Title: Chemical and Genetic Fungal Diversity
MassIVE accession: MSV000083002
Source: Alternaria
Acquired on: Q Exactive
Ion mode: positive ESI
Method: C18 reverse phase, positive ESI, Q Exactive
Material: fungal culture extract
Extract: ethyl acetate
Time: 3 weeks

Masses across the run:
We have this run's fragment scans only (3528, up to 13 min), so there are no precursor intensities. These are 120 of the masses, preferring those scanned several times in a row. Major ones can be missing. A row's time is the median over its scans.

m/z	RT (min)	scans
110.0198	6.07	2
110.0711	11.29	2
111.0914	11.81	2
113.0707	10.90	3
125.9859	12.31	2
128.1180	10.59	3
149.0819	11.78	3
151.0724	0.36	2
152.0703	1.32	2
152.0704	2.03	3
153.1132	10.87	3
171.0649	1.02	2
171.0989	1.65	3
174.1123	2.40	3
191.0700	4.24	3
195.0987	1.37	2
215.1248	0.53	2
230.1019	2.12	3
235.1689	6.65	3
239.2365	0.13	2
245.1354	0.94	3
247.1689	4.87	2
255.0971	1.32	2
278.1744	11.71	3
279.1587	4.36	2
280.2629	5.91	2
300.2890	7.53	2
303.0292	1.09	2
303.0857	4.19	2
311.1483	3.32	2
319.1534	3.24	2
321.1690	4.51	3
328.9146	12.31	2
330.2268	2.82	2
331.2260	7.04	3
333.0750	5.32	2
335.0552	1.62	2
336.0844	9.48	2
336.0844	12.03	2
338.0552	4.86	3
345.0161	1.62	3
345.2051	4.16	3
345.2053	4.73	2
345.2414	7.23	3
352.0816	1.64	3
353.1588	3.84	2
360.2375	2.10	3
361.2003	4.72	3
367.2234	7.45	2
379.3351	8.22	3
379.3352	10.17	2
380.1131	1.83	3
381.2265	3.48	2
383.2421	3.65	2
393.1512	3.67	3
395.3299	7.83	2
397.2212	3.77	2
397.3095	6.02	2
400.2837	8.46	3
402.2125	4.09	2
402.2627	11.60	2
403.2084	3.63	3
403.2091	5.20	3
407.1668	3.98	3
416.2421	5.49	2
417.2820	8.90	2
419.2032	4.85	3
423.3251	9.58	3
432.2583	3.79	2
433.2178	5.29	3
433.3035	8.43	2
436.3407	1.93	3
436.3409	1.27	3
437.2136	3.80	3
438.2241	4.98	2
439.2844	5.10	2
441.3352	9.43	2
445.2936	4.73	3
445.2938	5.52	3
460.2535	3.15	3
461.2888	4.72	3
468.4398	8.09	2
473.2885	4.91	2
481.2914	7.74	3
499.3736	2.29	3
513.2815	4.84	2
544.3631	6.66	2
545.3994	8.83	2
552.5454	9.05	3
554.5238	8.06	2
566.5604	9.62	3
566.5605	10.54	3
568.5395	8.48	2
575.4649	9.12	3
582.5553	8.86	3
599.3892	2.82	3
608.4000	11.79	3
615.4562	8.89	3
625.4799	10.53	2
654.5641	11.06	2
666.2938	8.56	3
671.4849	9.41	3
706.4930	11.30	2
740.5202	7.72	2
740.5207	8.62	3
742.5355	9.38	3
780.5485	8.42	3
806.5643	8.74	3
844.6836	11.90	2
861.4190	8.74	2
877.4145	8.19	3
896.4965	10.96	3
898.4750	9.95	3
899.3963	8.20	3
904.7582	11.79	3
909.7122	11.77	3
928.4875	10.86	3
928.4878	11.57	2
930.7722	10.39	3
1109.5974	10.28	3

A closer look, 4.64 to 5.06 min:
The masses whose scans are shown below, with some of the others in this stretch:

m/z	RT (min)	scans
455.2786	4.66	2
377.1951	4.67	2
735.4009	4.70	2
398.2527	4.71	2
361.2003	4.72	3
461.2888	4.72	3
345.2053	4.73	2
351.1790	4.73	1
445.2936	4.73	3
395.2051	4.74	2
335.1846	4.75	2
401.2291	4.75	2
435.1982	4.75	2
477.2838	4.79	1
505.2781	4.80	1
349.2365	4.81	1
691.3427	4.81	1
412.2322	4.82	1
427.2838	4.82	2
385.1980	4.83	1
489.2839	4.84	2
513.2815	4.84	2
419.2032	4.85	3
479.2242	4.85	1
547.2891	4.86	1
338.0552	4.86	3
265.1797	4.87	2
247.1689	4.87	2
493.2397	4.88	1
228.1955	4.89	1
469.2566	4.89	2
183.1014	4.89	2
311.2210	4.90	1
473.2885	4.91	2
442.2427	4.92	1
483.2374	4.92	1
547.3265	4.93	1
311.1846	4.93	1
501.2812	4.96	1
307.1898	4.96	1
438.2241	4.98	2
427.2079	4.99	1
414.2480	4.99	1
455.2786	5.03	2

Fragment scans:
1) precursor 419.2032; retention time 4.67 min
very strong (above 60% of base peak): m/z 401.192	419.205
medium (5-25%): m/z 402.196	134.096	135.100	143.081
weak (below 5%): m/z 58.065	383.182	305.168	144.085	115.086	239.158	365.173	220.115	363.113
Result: Ion C21H32NaO7+, likely [M+Na]+ of C21H32O7; structure open. (p = 0.86).
Assigned peaks: m/z 401.192 C21H30NaO6+ loss of H2O | m/z 419.205 C21H32NaO7+ (precursor)

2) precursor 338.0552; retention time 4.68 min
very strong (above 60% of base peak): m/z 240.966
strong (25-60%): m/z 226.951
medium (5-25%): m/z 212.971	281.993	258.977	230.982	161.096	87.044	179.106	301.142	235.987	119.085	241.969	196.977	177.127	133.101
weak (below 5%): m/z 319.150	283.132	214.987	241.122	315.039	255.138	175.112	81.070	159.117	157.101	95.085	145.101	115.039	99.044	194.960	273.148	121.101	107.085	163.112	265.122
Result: Reads as inorganic or metal-containing ion. (p = 0.80)

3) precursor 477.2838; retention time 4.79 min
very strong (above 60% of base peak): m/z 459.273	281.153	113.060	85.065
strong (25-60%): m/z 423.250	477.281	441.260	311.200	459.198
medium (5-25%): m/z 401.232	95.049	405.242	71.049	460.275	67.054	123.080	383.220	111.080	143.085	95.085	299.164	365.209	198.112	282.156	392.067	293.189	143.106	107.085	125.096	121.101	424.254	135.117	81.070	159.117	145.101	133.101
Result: Ion C27H41O7+, likely [M+H]+ of C27H40O7; structure open. (p = 0.76).
Assigned peaks: m/z 67.054 C5H7+ | m/z 71.049 C4H7O+ | m/z 81.070 C6H9+ | m/z 85.065 C5H9O+ | m/z 95.049 C6H7O+ | m/z 95.085 C7H11+ | m/z 107.085 C8H11+ | m/z 111.080 C7H11O+ | m/z 113.060 C6H9O2+ | m/z 123.080 C8H11O+ | m/z 125.096 C8H13O+ | m/z 133.101 C10H13+ | m/z 135.117 C10H15+ | m/z 143.085 C11H11+ | m/z 143.106 C8H15O2+ | m/z 145.101 C11H13+ | m/z 159.117 C12H15+ | m/z 299.164 C19H23O3+ loss of C8H18O4 | m/z 311.200 C21H27O2+ loss of C6H14O5 | m/z 365.209 C24H29O3+ | m/z 383.220 C24H31O4+ | m/z 401.232 C24H33O5+ loss of C3H8O2 | m/z 405.242 C27H33O3+ | m/z 459.273 C27H39O6+ loss of H2O | m/z 477.281 C27H41O7+ (precursor)

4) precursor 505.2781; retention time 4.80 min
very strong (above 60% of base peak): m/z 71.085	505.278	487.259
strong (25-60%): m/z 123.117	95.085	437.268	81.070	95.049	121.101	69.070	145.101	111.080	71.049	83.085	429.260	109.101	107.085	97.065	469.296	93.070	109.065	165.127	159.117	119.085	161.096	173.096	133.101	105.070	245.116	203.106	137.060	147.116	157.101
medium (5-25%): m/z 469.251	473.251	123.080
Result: Tentative composition C28H41O8+. (p = 0.83).
Assigned peaks: m/z 69.070 C5H9+ | m/z 71.049 C4H7O+ | m/z 71.085 C5H11+ | m/z 81.070 C6H9+ | m/z 83.085 C6H11+ | m/z 93.070 C7H9+ | m/z 95.049 C6H7O+ | m/z 95.085 C7H11+ | m/z 97.065 C6H9O+ | m/z 105.070 C8H9+ | m/z 107.085 C8H11+ | m/z 109.065 C7H9O+ | m/z 109.101 C8H13+ | m/z 111.080 C7H11O+ | m/z 119.085 C9H11+ | m/z 123.080 C8H11O+ | m/z 123.117 C9H15+ | m/z 133.101 C10H13+ | m/z 137.060 C8H9O2+ | m/z 145.101 C11H13+ | m/z 147.116 C11H15+ | m/z 157.101 C12H13+ | m/z 159.117 C12H15+ | m/z 161.096 C11H13O+ | m/z 165.127 C11H17O+ | m/z 173.096 C12H13O+ | m/z 203.106 C13H15O2+ | m/z 245.116 C15H17O3+ | m/z 505.278 C28H41O8+ (precursor)

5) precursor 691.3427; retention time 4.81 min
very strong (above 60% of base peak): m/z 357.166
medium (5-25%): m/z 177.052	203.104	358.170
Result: Tentative composition C38H52NaO10+. This ion alone may not settle the call. (p = 0.54).
Assigned peaks: m/z 177.052 C8H10NaO3+ | m/z 203.104 C11H16NaO2+ | m/z 357.166 C19H26NaO5+

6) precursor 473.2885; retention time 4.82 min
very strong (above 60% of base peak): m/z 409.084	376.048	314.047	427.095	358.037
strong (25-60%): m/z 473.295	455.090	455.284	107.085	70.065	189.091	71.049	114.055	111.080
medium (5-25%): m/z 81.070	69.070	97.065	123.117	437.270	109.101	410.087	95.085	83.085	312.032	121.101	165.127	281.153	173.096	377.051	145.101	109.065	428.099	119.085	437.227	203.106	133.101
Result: By mass alone: 165.127 C11H17O+, 145.101 C11H13+, 133.101 C10H13+, 123.117 C9H15+, 119.085 C9H11+, 114.055 C5H8NO2+, 111.080 C7H11O+, 109.101 C8H13+, 109.065 C7H9O+, 107.085 C8H11+, 97.065 C6H9O+, 95.085 C7H11+, 83.085 C6H11+, 81.070 C6H9+, 71.049 C4H7O+, 70.065 C4H8N+, 69.070 C5H9+. Possible markers: 70.065 (proline immonium). No confident formula. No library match.

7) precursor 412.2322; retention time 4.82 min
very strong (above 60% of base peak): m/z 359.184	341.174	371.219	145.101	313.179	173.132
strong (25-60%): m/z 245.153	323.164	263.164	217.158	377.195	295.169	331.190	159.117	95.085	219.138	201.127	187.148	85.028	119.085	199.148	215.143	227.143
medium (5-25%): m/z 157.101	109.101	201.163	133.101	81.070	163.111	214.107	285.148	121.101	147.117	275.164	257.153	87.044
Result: Tentative composition C21H34NO7+. (p = 0.81).
Assigned peaks: m/z 81.070 C6H9+ | m/z 85.028 C4H5O2+ | m/z 87.044 C4H7O2+ | m/z 95.085 C7H11+ | m/z 109.101 C8H13+ | m/z 119.085 C9H11+ | m/z 133.101 C10H13+ | m/z 145.101 C11H13+ | m/z 147.117 C11H15+ | m/z 157.101 C12H13+ | m/z 159.117 C12H15+ | m/z 163.111 C11H15O+ | m/z 173.132 C13H17+ | m/z 187.148 C14H19+ | m/z 199.148 C15H19+ | m/z 201.127 C14H17O+ | m/z 201.163 C15H21+ | m/z 214.107 C10H16NO4+ loss of C11H18O3 | m/z 215.143 C15H19O+ loss of C6H15NO6 | m/z 217.158 C15H21O+ loss of C6H13NO6 | m/z 219.138 C14H19O2+ loss of C7H15NO5 | m/z 245.153 C16H21O2+ loss of C5H13NO5 | m/z 263.164 C16H23O3+ loss of C5H11NO4 | m/z 275.164 C17H23O3+ loss of C4H11NO4 | m/z 285.148 C18H21O3+ | m/z 295.169 C20H23O2+ | m/z 313.179 C20H25O3+ | m/z 323.164 C21H23O3+ | m/z 331.190 C20H27O4+ | m/z 341.174 C21H25O4+ | m/z 359.184 C21H27O5+ loss of 2 H2O + NH3 | m/z 377.195 C21H29O6+ loss of H2O + NH3

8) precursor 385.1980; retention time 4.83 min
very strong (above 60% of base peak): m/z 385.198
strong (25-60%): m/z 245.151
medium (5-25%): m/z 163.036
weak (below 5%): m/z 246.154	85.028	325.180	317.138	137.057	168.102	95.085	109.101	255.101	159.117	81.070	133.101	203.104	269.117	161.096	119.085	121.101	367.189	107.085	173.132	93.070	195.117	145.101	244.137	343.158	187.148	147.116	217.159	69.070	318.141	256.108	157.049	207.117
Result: Ion C21H30NaO5+, likely [M+Na]+ of C21H30O5; structure open. (p = 0.85).
Assigned peaks: m/z 163.036 C7H8NaO3+ | m/z 245.151 C14H22NaO2+ loss of C7H8O3 | m/z 385.198 C21H30NaO5+ (precursor)

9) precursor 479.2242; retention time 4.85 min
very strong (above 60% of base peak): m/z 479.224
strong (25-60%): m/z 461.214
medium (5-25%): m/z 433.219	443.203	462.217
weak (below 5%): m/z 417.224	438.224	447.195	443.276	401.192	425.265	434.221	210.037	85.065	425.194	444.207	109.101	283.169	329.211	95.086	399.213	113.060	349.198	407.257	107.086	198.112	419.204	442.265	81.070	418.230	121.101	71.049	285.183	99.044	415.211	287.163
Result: Ion C23H36NaO9+, likely [M+Na]+ of C23H36O9; structure open. (p = 0.92).
Assigned peaks: m/z 417.224 C22H34NaO6+ loss of CH2O3 | m/z 433.219 C22H34NaO7+ loss of CH2O2 | m/z 461.214 C23H34NaO8+ loss of H2O | m/z 479.224 C23H36NaO9+ (precursor)

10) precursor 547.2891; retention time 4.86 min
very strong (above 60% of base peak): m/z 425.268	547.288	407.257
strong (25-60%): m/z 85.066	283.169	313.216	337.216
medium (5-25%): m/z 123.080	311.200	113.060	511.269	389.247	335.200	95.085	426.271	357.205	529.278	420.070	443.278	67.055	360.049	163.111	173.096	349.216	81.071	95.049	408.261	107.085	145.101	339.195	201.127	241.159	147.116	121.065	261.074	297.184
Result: Tentative composition C30H43O9+. (p = 0.59).
Assigned peaks: m/z 95.049 C6H7O+ | m/z 95.085 C7H11+ | m/z 107.085 C8H11+ | m/z 113.060 C6H9O2+ | m/z 121.065 C8H9O+ | m/z 123.080 C8H11O+ | m/z 145.101 C11H13+ | m/z 147.116 C11H15+ | m/z 163.111 C11H15O+ | m/z 173.096 C12H13O+ | m/z 201.127 C14H17O+ | m/z 241.159 C17H21O+ | m/z 283.169 C19H23O2+ | m/z 297.184 C20H25O2+ | m/z 311.200 C21H27O2+ | m/z 313.216 C21H29O2+ | m/z 335.200 C23H27O2+ | m/z 337.216 C23H29O2+ | m/z 339.195 C22H27O3+ | m/z 349.216 C24H29O2+ loss of C6H14O7 | m/z 357.205 C22H29O4+ loss of C8H14O5 | m/z 389.247 C27H33O2+ | m/z 407.257 C27H35O3+ loss of C3H8O6 | m/z 425.268 C27H37O4+ loss of C3H6O5 | m/z 443.278 C27H39O5+ loss of C3H4O4 | m/z 511.269 C30H39O7+ loss of 2 H2O | m/z 529.278 C30H41O8+ loss of H2O | m/z 547.288 C30H43O9+ (precursor)

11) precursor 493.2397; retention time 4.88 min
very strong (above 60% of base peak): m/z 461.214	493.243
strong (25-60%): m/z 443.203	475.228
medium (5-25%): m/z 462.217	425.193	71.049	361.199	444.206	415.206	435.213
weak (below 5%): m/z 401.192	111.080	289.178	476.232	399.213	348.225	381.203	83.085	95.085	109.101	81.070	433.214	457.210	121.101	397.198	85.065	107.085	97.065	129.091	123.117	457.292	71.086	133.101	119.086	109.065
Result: Mass differences fit CH4O to 461.214. By mass alone: 71.049 C4H7O+. No confident formula. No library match.

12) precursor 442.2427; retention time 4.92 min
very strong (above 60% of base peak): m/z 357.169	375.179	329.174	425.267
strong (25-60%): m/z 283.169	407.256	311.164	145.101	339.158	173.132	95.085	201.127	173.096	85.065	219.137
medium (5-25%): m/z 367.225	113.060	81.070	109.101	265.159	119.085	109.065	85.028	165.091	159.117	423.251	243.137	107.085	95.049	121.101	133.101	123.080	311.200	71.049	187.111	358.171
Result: Ion C22H36NO8+, likely [M+NH4]+ of C22H32O8; structure open. (p = 0.97).
Assigned peaks: m/z 71.049 C4H7O+ | m/z 81.070 C6H9+ | m/z 85.028 C4H5O2+ | m/z 85.065 C5H9O+ | m/z 95.049 C6H7O+ | m/z 95.085 C7H11+ | m/z 107.085 C8H11+ | m/z 109.065 C7H9O+ | m/z 109.101 C8H13+ | m/z 113.060 C6H9O2+ | m/z 119.085 C9H11+ | m/z 123.080 C8H11O+ | m/z 133.101 C10H13+ | m/z 145.101 C11H13+ | m/z 159.117 C12H15+ | m/z 165.091 C10H13O2+ | m/z 173.096 C12H13O+ | m/z 173.132 C13H17+ | m/z 187.111 C13H15O+ | m/z 201.127 C14H17O+ | m/z 219.137 C14H19O2+ | m/z 265.159 C19H21O+ | m/z 283.169 C19H23O2+ | m/z 311.164 C20H23O3+ | m/z 311.200 C21H27O2+ | m/z 329.174 C20H25O4+ | m/z 339.158 C21H23O4+ | m/z 357.169 C21H25O5+ | m/z 375.179 C21H27O6+
Possible structures for C22H32O8 [M+NH4]+ (probability): Phoxalone, COC1C(O)C(O)C2OC1(O)CCC(=O)OC(c1ccccc1)C(O)C(C)CC2C, p=0.21 | something else, p=0.79

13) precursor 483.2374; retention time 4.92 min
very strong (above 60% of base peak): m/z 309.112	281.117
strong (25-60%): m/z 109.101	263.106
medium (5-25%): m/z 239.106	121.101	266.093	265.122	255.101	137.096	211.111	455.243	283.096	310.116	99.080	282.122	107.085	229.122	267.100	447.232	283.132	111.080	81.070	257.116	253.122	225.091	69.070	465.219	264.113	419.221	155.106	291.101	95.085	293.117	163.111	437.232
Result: Mass differences fit CO to 455.243. Formula candidates: C28H35O7+ 0.74. If C28H35O7+: fragments: 455.243 C27H35O6+, 437.232 C27H33O5+, 419.221 C27H31O4+, 309.112 C19H17O4+, 293.117 C19H17O3+, 291.101 C19H15O3+, 283.132 C18H19O3+, 283.096 C17H15O4+, 281.117 C18H17O3+, 267.100 C17H15O3+, 265.122 C18H17O2+, 263.106 C18H15O2+, 257.116 C16H17O3+, 255.101 C16H15O3+, 253.122 C17H17O2+, 239.106 C16H15O2+, 229.122 C15H17O2+, 225.091 C15H13O2+, 211.111 C15H15O+, 163.111 C11H15O+, 155.106 C9H15O2+, 137.096 C9H13O+, 111.080 C7H11O+, 109.101 C8H13+, 107.085 C8H11+, 99.080 C6H11O+, 95.085 C7H11+, 81.070 C6H9+, 69.070 C5H9+. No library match.

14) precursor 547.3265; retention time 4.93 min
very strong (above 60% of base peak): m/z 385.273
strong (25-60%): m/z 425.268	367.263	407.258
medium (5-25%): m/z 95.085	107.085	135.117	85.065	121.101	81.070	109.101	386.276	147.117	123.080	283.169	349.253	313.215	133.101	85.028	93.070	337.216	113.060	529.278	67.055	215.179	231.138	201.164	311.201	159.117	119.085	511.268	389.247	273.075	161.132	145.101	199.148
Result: Ion C31H47O8+, likely [M+H]+ of C31H46O8; structure open. A better scan would help confirm this. (p = 0.76).
Assigned peaks: m/z 67.055 C5H7+ | m/z 81.070 C6H9+ | m/z 85.028 C4H5O2+ | m/z 85.065 C5H9O+ | m/z 93.070 C7H9+ | m/z 95.085 C7H11+ | m/z 107.085 C8H11+ | m/z 109.101 C8H13+ | m/z 113.060 C6H9O2+ | m/z 119.085 C9H11+ | m/z 123.080 C8H11O+ | m/z 133.101 C10H13+ | m/z 135.117 C10H15+ | m/z 145.101 C11H13+ | m/z 147.117 C11H15+ | m/z 159.117 C12H15+ | m/z 161.132 C12H17+ | m/z 199.148 C15H19+ | m/z 201.164 C15H21+ | m/z 215.179 C16H23+ | m/z 231.138 C15H19O2+ | m/z 273.075 C15H13O5+ | m/z 283.169 C19H23O2+ | m/z 311.201 C21H27O2+ | m/z 313.215 C21H29O2+ | m/z 337.216 C23H29O2+ | m/z 349.253 C25H33O+ loss of C6H14O7 | m/z 367.263 C25H35O2+ loss of C6H12O6 | m/z 385.273 C25H37O3+ loss of C6H10O5 | m/z 425.268 C27H37O4+ loss of C4H10O4

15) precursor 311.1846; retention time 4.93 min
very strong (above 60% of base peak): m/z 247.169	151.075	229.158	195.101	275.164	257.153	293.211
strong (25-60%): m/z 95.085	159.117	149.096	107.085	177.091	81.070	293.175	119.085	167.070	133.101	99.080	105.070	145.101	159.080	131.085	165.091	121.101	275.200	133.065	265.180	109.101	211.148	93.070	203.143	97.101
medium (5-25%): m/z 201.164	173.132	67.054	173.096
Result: The ion is C17H27O5+. (p = 0.97).
Assigned peaks: m/z 67.054 C5H7+ | m/z 81.070 C6H9+ | m/z 93.070 C7H9+ | m/z 95.085 C7H11+ | m/z 97.101 C7H13+ | m/z 99.080 C6H11O+ | m/z 105.070 C8H9+ | m/z 107.085 C8H11+ | m/z 109.101 C8H13+ | m/z 119.085 C9H11+ loss of C8H16O5 | m/z 131.085 C10H11+ loss of C7H16O5 | m/z 133.065 C9H9O+ loss of C8H18O4 | m/z 133.101 C10H13+ loss of C7H14O5 | m/z 145.101 C11H13+ loss of C6H14O5 | m/z 149.096 C10H13O+ loss of C7H14O4 | m/z 151.075 C9H11O2+ loss of C8H16O3 | m/z 159.080 C11H11O+ | m/z 159.117 C12H15+ loss of C5H12O5 | m/z 165.091 C10H13O2+ loss of C7H14O3 | m/z 167.070 C9H11O3+ loss of C8H16O2 | m/z 173.132 C13H17+ loss of C4H10O5 | m/z 177.091 C11H13O2+ loss of C6H14O3 | m/z 195.101 C11H15O3+ loss of C6H12O2 | m/z 201.164 C15H21+ loss of C2H6O5 | m/z 203.143 C14H19O+ loss of C3H8O4 | m/z 211.148 C16H19+ | m/z 229.158 C16H21O+ | m/z 247.169 C16H23O2+ loss of CH2O2 + H2O | m/z 257.153 C17H21O2+ loss of 3 H2O | m/z 265.180 C16H25O3+ loss of CH2O2 | m/z 275.164 C17H23O3+ loss of 2 H2O

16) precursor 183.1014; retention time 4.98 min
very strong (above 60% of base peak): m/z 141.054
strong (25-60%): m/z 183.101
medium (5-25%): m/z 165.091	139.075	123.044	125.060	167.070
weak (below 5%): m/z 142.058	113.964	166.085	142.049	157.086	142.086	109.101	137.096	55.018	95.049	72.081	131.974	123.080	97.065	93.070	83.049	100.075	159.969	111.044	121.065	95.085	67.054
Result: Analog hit: 2-Methyl-5-(prop-1-en-2-yl)cyclohex-3-enone | C=C(C)C1C=CC(C)C(=O)C1 | [M+H]+ | delta +31.9898 | +O2. Ion C10H15O3+, neutral C10H14O3. Most simply two more oxygens, position undetermined. The link is tentative.
Assigned peaks: m/z 93.070 C7H9+ loss of C3H6O3 | m/z 95.049 C6H7O+ loss of C4H8O2 | m/z 95.085 C7H11+ loss of C3H4O3 | m/z 109.101 C8H13+ loss of C2H2O3 | m/z 123.044 C7H7O2+ loss of C3H8O | m/z 123.080 C8H11O+ loss of C2H4O2 | m/z 125.060 C7H9O2+ loss of C3H6O | m/z 139.075 C8H11O2+ loss of C2H4O | m/z 141.054 C7H9O3+ loss of C3H6 | m/z 165.091 C10H13O2+ loss of H2O | m/z 183.101 C10H15O3+ (precursor)

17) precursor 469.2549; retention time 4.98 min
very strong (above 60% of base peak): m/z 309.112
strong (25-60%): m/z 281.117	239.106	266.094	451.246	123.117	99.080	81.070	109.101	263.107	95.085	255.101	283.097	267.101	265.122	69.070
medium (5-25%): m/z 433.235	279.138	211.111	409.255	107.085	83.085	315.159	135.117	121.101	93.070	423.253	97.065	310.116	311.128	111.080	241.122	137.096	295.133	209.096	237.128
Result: Tentative composition C26H38NaO6+. This ion alone may not settle the call. (p = 0.85).
Assigned peaks: m/z 69.070 C5H9+ | m/z 81.070 C6H9+ | m/z 83.085 C6H11+ | m/z 93.070 C7H9+ | m/z 95.085 C7H11+ | m/z 97.065 C6H9O+ | m/z 99.080 C6H11O+ | m/z 107.085 C8H11+ | m/z 109.101 C8H13+ | m/z 111.080 C7H11O+ | m/z 123.117 C9H15+ | m/z 135.117 C10H15+ | m/z 137.096 C9H13O+ | m/z 209.096 C15H13O+ | m/z 211.111 C15H15O+ | m/z 237.128 C17H17O+ | m/z 239.106 C16H15O2+ | m/z 241.122 C16H17O2+ | m/z 255.101 C16H15O3+ | m/z 315.159 C19H23O4+ loss of C7H15NaO2 | m/z 451.246 C26H36NaO5+ loss of H2O

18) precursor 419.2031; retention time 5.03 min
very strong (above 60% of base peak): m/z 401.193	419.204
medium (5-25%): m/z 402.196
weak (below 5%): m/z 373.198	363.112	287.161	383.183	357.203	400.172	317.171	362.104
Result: Ion C21H32NaO7+, likely [M+Na]+ of C21H32O7; structure open. (p = 0.95).
Assigned peaks: m/z 401.193 C21H30NaO6+ loss of H2O | m/z 419.204 C21H32NaO7+ (precursor)

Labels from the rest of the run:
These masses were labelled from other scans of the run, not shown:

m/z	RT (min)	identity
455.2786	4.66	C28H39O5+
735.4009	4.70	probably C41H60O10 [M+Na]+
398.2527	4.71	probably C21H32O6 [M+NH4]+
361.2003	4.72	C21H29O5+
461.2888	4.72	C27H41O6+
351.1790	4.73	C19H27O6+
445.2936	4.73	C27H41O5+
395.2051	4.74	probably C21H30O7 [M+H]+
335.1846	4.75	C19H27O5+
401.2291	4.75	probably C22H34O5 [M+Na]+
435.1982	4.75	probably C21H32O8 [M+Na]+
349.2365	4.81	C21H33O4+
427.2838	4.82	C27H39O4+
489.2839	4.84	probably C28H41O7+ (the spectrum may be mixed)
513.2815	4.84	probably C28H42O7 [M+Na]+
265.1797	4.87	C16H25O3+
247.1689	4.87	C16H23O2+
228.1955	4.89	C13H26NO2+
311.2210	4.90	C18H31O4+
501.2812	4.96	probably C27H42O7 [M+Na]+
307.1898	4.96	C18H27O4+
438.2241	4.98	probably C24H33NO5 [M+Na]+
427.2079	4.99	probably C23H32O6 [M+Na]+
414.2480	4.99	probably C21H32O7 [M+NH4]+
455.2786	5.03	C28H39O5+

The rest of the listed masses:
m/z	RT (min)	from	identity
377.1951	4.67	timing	probably [M+H-H2O]+ of the molecule that gives 395.2051 (C21H30O7)
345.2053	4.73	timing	probably [M+H-2H2O]+ of the molecule that gives 398.2527 (C21H32O6)
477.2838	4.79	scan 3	probably C27H40O7 [M+H]+
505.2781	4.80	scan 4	tentatively C28H41O8+
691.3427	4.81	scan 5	tentatively C38H52NaO10+
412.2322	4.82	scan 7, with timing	probably [M+NH4]+ of the molecule that gives 395.2051 (C21H30O7)
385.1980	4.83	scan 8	probably C21H30O5 [M+Na]+
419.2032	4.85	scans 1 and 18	probably C21H32O7 [M+Na]+
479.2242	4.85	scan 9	probably C23H36O9 [M+Na]+
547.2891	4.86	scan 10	tentatively C30H43O9+
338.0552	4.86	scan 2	probably an inorganic or metal-containing ion
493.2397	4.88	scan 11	unassigned
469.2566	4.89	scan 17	tentatively C26H38NaO6+
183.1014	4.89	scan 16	probably C10H14O3 [M+H]+
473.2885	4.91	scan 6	unassigned
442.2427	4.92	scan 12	probably C22H32O8 [M+NH4]+
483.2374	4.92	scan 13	unassigned
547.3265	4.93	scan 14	probably C31H46O8 [M+H]+
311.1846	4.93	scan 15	C17H27O5+

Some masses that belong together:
- At 4.71 min, 2 masses probably come from one molecule, C21H32O6: 398.2527 [M+NH4]+ and 345.2053 [M+H-2H2O]+.
- At 4.74 min, 3 masses probably come from one molecule, C21H30O7: 395.2051 [M+H]+, 412.2322 [M+NH4]+ and 377.1951 [M+H-H2O]+.